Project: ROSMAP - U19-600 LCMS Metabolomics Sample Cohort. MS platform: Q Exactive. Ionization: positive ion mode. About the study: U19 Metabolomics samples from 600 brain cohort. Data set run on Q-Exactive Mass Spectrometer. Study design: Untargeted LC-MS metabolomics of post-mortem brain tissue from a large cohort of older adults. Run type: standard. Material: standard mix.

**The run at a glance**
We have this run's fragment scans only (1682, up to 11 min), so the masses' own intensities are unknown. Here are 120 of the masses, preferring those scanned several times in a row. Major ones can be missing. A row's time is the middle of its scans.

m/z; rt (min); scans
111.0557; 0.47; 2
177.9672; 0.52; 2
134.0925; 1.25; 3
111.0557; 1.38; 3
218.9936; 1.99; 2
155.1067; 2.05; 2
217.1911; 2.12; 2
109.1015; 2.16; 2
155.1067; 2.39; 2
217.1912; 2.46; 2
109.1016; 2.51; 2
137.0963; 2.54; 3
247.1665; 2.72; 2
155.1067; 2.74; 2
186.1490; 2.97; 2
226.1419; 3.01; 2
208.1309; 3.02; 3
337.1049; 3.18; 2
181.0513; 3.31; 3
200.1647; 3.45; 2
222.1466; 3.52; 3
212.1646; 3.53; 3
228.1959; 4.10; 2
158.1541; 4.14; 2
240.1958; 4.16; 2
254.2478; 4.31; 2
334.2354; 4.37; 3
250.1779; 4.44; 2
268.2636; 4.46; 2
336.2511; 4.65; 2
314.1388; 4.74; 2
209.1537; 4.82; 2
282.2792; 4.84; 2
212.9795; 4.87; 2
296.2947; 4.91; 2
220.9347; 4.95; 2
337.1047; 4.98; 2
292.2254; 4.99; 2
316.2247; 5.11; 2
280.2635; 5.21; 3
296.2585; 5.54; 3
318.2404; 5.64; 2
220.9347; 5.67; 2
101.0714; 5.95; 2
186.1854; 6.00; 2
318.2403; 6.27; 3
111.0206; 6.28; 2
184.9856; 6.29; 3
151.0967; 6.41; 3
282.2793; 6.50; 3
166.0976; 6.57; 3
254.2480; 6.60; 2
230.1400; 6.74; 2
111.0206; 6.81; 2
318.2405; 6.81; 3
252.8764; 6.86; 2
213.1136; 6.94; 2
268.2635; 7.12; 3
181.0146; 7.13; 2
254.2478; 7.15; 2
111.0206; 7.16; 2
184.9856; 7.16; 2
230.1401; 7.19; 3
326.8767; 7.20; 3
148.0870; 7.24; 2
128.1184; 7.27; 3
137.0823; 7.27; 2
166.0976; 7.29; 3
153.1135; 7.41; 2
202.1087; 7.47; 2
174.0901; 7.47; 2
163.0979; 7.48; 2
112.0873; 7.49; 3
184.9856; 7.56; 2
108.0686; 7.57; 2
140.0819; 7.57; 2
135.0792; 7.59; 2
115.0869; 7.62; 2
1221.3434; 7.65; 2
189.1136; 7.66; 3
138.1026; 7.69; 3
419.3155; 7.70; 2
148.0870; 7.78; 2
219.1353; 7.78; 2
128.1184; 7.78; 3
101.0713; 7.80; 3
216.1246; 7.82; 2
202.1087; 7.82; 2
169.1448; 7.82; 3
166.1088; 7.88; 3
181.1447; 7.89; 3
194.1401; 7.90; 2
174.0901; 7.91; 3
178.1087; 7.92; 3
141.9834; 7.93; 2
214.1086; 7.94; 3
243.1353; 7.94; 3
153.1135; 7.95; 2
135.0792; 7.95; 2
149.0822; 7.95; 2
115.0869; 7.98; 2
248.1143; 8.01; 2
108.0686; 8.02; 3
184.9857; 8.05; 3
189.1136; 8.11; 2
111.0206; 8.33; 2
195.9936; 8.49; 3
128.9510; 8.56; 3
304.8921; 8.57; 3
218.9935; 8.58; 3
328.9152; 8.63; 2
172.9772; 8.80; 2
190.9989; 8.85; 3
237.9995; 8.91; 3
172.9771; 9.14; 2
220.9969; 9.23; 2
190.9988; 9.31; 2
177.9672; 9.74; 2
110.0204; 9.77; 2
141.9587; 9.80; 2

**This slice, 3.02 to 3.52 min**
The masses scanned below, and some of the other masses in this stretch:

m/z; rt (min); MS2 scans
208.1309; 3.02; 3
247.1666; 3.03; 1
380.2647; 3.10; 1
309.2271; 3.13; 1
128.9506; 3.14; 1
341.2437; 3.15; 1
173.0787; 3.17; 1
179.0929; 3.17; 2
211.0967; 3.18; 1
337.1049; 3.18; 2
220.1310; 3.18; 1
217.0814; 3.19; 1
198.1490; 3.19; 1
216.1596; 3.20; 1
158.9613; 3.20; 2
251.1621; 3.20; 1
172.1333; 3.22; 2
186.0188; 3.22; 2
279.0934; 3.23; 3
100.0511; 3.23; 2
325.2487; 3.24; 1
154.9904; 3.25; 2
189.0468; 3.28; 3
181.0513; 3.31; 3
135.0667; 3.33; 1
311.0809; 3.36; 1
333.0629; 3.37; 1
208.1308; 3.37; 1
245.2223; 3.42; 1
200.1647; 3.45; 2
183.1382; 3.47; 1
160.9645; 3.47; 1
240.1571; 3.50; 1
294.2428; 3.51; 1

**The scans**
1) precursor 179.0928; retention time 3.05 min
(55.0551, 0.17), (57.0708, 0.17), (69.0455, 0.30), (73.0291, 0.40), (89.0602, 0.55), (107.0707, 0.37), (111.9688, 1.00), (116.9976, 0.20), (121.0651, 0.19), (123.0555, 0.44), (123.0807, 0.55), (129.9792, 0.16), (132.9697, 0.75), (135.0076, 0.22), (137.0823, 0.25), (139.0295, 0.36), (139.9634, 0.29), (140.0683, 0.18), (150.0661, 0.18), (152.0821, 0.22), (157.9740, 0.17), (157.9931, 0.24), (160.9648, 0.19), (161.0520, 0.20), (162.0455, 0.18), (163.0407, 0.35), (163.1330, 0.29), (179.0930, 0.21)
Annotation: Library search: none. No formula scored well. Losses from the precursor: HCN to 152.0821, C2H2O to 137.0823. Small ions: 152.0821 C7H10N3O+, 137.0823 C6H9N4+, 123.0807 C8H11O+, 123.0555 C6H7N2O+, 121.0651 C8H9O+, 107.0707 C4H11O3+, 89.0602 C4H9O2+. Possible markers: 89.0602 (polyethylene glycol unit).

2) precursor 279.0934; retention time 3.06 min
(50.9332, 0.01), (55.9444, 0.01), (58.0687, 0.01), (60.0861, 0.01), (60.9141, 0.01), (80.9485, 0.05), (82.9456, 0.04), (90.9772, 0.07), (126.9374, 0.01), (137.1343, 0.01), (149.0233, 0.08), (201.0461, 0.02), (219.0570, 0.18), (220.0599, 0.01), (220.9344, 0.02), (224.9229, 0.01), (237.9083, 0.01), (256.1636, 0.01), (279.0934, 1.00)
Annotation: The ion is C18H16OP+. This scan alone may not settle the call.

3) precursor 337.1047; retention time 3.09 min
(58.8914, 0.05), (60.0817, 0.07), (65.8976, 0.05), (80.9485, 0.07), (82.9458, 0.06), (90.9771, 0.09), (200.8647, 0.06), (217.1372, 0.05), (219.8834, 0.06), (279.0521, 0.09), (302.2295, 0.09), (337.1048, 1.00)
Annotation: Best ion formula, uncertain: C15H22KO6+. Another ion of the same compound would help confirm this.

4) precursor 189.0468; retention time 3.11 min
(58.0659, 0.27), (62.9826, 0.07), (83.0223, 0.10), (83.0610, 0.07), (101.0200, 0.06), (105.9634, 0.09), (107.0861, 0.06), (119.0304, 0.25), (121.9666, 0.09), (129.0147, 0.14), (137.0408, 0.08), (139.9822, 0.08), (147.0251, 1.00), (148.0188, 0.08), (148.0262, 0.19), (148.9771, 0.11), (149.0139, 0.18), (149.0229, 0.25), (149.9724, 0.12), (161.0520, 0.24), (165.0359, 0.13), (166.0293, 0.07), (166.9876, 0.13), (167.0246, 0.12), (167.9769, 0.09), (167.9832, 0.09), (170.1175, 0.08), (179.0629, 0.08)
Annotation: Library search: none. No formula scored well. Losses from the precursor: CO to 161.0520.

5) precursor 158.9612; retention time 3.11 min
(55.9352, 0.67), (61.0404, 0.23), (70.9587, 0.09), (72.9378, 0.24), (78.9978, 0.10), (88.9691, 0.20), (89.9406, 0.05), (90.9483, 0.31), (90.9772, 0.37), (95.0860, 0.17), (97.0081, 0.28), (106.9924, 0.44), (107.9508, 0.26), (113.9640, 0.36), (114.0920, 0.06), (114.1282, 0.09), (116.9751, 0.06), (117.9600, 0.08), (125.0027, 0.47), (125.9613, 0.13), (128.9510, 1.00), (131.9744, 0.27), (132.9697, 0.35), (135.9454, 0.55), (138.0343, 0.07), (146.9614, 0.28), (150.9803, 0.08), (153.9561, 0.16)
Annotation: Likely inorganic or metal-containing ion.

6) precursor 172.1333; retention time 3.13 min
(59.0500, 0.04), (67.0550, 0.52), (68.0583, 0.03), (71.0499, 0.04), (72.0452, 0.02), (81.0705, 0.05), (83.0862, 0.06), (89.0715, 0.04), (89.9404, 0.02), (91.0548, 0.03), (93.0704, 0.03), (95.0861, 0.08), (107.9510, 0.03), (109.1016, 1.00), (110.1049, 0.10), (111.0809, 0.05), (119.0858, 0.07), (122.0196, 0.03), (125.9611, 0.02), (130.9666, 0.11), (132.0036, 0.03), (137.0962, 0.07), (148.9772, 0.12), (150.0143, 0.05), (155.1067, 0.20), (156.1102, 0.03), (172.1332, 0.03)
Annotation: Ion C9H18NO2+, likely [M+NH4]+ of C9H14O2; structure open.
Assigned peaks:
172.1332 = C9H18NO2+ (precursor)
155.1067 = C9H15O2+
137.0962 = C9H13O+
119.0858 = C9H11+
111.0809 = C7H11O+
109.1016 = C8H13+
95.0861 = C7H11+
83.0862 = C6H11+
81.0705 = C6H9+
67.0550 = C5H7+

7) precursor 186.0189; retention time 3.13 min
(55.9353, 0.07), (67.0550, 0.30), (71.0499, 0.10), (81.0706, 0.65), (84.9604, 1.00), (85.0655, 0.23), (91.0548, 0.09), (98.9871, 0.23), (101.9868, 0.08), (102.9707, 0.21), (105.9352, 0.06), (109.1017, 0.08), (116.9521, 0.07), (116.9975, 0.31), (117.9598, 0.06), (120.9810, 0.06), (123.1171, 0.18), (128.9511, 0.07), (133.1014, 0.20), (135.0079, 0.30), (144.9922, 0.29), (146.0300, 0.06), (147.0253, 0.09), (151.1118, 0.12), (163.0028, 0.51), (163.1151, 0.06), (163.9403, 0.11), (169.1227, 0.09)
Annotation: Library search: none. No formula scored well.

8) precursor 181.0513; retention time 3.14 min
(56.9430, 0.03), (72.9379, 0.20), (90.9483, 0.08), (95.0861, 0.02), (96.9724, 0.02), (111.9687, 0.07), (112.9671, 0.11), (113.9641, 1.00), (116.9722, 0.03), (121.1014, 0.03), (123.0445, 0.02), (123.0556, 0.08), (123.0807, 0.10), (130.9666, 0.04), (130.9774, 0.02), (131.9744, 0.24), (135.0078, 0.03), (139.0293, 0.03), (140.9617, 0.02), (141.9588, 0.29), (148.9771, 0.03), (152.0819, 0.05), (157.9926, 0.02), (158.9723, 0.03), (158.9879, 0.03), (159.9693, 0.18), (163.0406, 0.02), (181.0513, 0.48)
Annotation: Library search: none. No formula scored well.

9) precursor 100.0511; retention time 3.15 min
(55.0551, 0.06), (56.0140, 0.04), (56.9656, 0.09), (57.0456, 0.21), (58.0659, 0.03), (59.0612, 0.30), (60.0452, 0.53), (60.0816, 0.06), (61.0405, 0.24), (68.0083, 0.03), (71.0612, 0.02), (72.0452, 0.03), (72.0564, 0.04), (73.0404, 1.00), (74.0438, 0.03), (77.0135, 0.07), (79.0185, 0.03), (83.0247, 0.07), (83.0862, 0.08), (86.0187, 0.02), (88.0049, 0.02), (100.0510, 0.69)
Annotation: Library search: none. No formula scored well. Losses from the precursor: HCN to 73.0404, HNCO to 57.0456. Small ions: 83.0247 C3H3N2O+.

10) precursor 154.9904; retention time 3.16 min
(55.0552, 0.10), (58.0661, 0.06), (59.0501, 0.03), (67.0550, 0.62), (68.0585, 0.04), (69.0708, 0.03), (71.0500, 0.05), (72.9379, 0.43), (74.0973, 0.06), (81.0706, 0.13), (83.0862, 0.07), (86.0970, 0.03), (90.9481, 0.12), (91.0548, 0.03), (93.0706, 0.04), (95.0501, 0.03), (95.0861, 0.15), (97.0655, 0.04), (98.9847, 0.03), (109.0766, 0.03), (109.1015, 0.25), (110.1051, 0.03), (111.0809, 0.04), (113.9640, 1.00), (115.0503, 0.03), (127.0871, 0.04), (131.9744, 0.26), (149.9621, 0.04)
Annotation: Reads as iron adduct ion (FeC4H7N2O+).

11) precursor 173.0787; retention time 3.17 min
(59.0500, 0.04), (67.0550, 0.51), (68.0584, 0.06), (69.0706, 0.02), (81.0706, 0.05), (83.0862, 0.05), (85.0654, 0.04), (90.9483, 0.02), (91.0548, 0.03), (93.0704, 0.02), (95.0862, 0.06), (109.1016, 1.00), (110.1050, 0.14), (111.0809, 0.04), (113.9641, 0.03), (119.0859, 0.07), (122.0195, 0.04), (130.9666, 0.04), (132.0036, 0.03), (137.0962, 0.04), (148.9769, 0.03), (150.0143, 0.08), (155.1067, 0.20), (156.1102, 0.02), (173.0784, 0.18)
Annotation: Best ion formula, uncertain: C6H14NaO4+. The call may need more than this one scan. Much of the strong signal is not assigned to this ion.

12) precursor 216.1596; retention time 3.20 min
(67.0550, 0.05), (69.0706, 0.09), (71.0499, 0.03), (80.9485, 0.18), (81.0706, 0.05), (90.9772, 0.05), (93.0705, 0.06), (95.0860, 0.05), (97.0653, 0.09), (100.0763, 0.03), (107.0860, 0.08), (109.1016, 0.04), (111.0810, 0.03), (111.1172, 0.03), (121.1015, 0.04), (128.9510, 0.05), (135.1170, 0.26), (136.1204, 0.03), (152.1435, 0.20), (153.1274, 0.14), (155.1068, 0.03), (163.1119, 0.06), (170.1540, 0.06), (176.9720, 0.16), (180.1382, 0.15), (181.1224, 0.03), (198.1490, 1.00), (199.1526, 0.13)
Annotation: Ion C11H22NO3+, likely [M+H]+ of C11H21NO3; structure open.
Ranked candidates for C11H21NO3 [M+H]+:
11-amino-11-oxoundecanoic acid, NC(=O)CCCCCCCCCC(=O)O (in silico) 17%
something else 83%
Assigned peaks:
198.1490 = C11H20NO2+
180.1382 = C11H18NO+
170.1540 = C10H20NO+
163.1119 = C11H15O+
153.1274 = C10H17O+
152.1435 = C10H18N+
135.1170 = C10H15+
109.1016 = C8H13+
107.0860 = C8H11+
97.0653 = C6H9O+
95.0860 = C7H11+
93.0705 = C7H9+
81.0706 = C6H9+
69.0706 = C5H9+
67.0550 = C5H7+

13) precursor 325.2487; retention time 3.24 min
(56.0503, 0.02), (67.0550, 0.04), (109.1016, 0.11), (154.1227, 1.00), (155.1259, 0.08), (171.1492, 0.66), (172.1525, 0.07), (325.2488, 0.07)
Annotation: Ion C18H33N2O3+, likely [M+H]+ of C18H32N2O3; structure open.
Assigned peaks:
325.2488 = C18H33N2O3+ (precursor)
171.1492 = C9H19N2O+
154.1227 = C9H16NO+
109.1016 = C8H13+

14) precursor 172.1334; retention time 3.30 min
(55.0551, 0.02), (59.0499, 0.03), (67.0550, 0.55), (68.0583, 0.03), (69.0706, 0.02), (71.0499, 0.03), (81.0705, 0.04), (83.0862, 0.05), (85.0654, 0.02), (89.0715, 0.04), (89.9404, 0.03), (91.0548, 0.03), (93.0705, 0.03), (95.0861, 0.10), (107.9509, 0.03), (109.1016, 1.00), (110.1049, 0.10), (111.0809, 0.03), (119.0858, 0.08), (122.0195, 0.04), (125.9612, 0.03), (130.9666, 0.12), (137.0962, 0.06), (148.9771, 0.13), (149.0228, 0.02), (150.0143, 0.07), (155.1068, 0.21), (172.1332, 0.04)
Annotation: Ion C9H18NO2+, likely [M+NH4]+ of C9H14O2; structure open.
Assigned peaks:
172.1332 = C9H18NO2+ (precursor)
155.1068 = C9H15O2+
137.0962 = C9H13O+
119.0858 = C9H11+
109.1016 = C8H13+
95.0861 = C7H11+
83.0862 = C6H11+
81.0705 = C6H9+
67.0550 = C5H7+

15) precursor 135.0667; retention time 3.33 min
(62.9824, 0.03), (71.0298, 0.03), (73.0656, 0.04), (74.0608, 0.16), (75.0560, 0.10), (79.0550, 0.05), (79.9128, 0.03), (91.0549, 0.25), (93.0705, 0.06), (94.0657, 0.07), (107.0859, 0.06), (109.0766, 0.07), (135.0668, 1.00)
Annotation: Best ion formula, uncertain: C6H7N4+.

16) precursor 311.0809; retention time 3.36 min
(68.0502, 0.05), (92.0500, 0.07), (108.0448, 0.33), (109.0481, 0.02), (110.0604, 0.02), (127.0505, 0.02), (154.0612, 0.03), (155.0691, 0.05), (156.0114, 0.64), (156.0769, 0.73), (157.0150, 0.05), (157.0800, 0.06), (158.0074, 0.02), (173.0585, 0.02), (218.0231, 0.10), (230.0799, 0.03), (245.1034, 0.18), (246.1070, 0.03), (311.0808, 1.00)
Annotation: Putatively Sulfadimethoxine (C12H14N4O4S, [M+H]+): COc1cc(NS(=O)(=O)c2ccc(N)cc2)nc(OC)n1 Ambiguous: Sulfadoxine (COc1ncnc(NS(=O)(=O)c2ccc(N)cc2)c1OC) fits too.
Assigned peaks:
311.0808 = C12H15N4O4S+ (precursor)
245.1034 = C12H13N4O2+
218.0231 = C6H8N3O4S+
156.0769 = C6H10N3O2+
156.0114 = C6H6NO2S+
154.0612 = C6H8N3O2+
127.0505 = C5H7N2O2+
110.0604 = C6H8NO+
108.0448 = C6H6NO+
92.0500 = C6H6N+

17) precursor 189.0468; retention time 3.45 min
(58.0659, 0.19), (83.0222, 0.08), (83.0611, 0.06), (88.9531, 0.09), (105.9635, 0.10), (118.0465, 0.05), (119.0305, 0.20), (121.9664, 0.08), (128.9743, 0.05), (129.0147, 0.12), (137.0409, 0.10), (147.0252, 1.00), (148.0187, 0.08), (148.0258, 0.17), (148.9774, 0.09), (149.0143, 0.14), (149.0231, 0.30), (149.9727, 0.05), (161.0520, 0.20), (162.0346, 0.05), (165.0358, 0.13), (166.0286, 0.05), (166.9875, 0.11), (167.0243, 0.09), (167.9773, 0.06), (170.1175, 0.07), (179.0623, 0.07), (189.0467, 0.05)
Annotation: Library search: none. No formula scored well. Losses from the precursor: CO to 161.0520.

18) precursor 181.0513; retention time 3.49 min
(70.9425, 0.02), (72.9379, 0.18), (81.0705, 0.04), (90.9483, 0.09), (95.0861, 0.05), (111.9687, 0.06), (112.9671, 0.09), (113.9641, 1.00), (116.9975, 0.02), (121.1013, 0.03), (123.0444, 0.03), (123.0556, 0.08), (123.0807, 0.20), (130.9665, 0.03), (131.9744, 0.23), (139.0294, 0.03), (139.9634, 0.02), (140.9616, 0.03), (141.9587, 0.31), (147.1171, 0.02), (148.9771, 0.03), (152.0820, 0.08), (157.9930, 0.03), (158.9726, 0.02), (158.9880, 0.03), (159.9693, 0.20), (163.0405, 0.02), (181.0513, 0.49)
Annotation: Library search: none. No formula scored well.

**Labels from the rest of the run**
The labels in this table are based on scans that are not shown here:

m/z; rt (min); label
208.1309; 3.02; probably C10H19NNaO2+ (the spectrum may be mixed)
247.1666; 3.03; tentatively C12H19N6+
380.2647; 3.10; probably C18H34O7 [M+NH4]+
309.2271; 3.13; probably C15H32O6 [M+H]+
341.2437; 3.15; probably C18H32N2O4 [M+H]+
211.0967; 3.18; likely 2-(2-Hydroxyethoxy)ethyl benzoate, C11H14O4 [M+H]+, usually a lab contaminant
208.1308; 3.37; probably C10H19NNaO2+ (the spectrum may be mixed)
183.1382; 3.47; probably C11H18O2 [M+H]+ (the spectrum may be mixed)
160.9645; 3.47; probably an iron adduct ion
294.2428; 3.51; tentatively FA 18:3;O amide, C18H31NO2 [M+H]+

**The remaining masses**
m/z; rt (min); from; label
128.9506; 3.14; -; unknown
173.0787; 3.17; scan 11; tentatively C6H14NaO4+ (the spectrum may be mixed)
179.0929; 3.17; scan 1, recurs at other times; unknown (perhaps background, or a peak's tail)
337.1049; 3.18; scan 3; tentatively C15H22KO6+
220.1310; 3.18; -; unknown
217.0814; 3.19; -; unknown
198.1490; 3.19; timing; probably [M+H-H2O]+ of the molecule that gives 216.1596 (C11H21NO3)
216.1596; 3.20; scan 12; probably C11H21NO3 [M+H]+
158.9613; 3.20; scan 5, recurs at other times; probably an inorganic or metal-containing ion (perhaps background, or a peak's tail)
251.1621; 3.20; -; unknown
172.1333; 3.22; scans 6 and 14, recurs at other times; probably C9H14O2 [M+NH4]+ (perhaps background, or a peak's tail)
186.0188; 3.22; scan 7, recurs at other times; unknown (perhaps background, or a peak's tail)
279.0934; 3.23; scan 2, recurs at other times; probably C18H16OP+ (perhaps background, or a peak's tail)
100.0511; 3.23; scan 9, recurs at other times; unknown (perhaps background, or a peak's tail)
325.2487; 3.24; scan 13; probably C18H32N2O3 [M+H]+
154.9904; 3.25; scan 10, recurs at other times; probably an iron adduct ion (perhaps background, or a peak's tail)
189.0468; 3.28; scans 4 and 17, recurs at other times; unknown (perhaps background, or a peak's tail)
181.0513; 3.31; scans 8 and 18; unknown
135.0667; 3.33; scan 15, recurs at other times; tentatively C6H7N4+ (perhaps background, or a peak's tail)
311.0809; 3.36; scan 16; putatively Sulfadimethoxine or an isomer, C12H14N4O4S [M+H]+, often an added standard
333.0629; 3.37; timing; probably [M+Na]+ of the molecule that gives 311.0809 (putatively Sulfadimethoxine or an isomer), often an added standard
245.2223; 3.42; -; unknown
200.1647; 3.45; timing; probably [M+NH4]+ of the molecule that gives 183.1382 (C11H18O2)
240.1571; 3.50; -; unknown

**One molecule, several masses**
- At 3.20 min, 2 masses probably come from one molecule, C11H21NO3: 216.1596 [M+H]+ and 198.1490 [M+H-H2O]+.
- At 3.36 min, 2 masses probably come from one molecule, putatively Sulfadimethoxine or an isomer (C12H14N4O4S), often an added standard: 311.0809 [M+H]+ and 333.0629 [M+Na]+.
- At 3.47 min, 2 masses probably come from one molecule, C11H18O2: 183.1382 [M+H]+ and 200.1647 [M+NH4]+.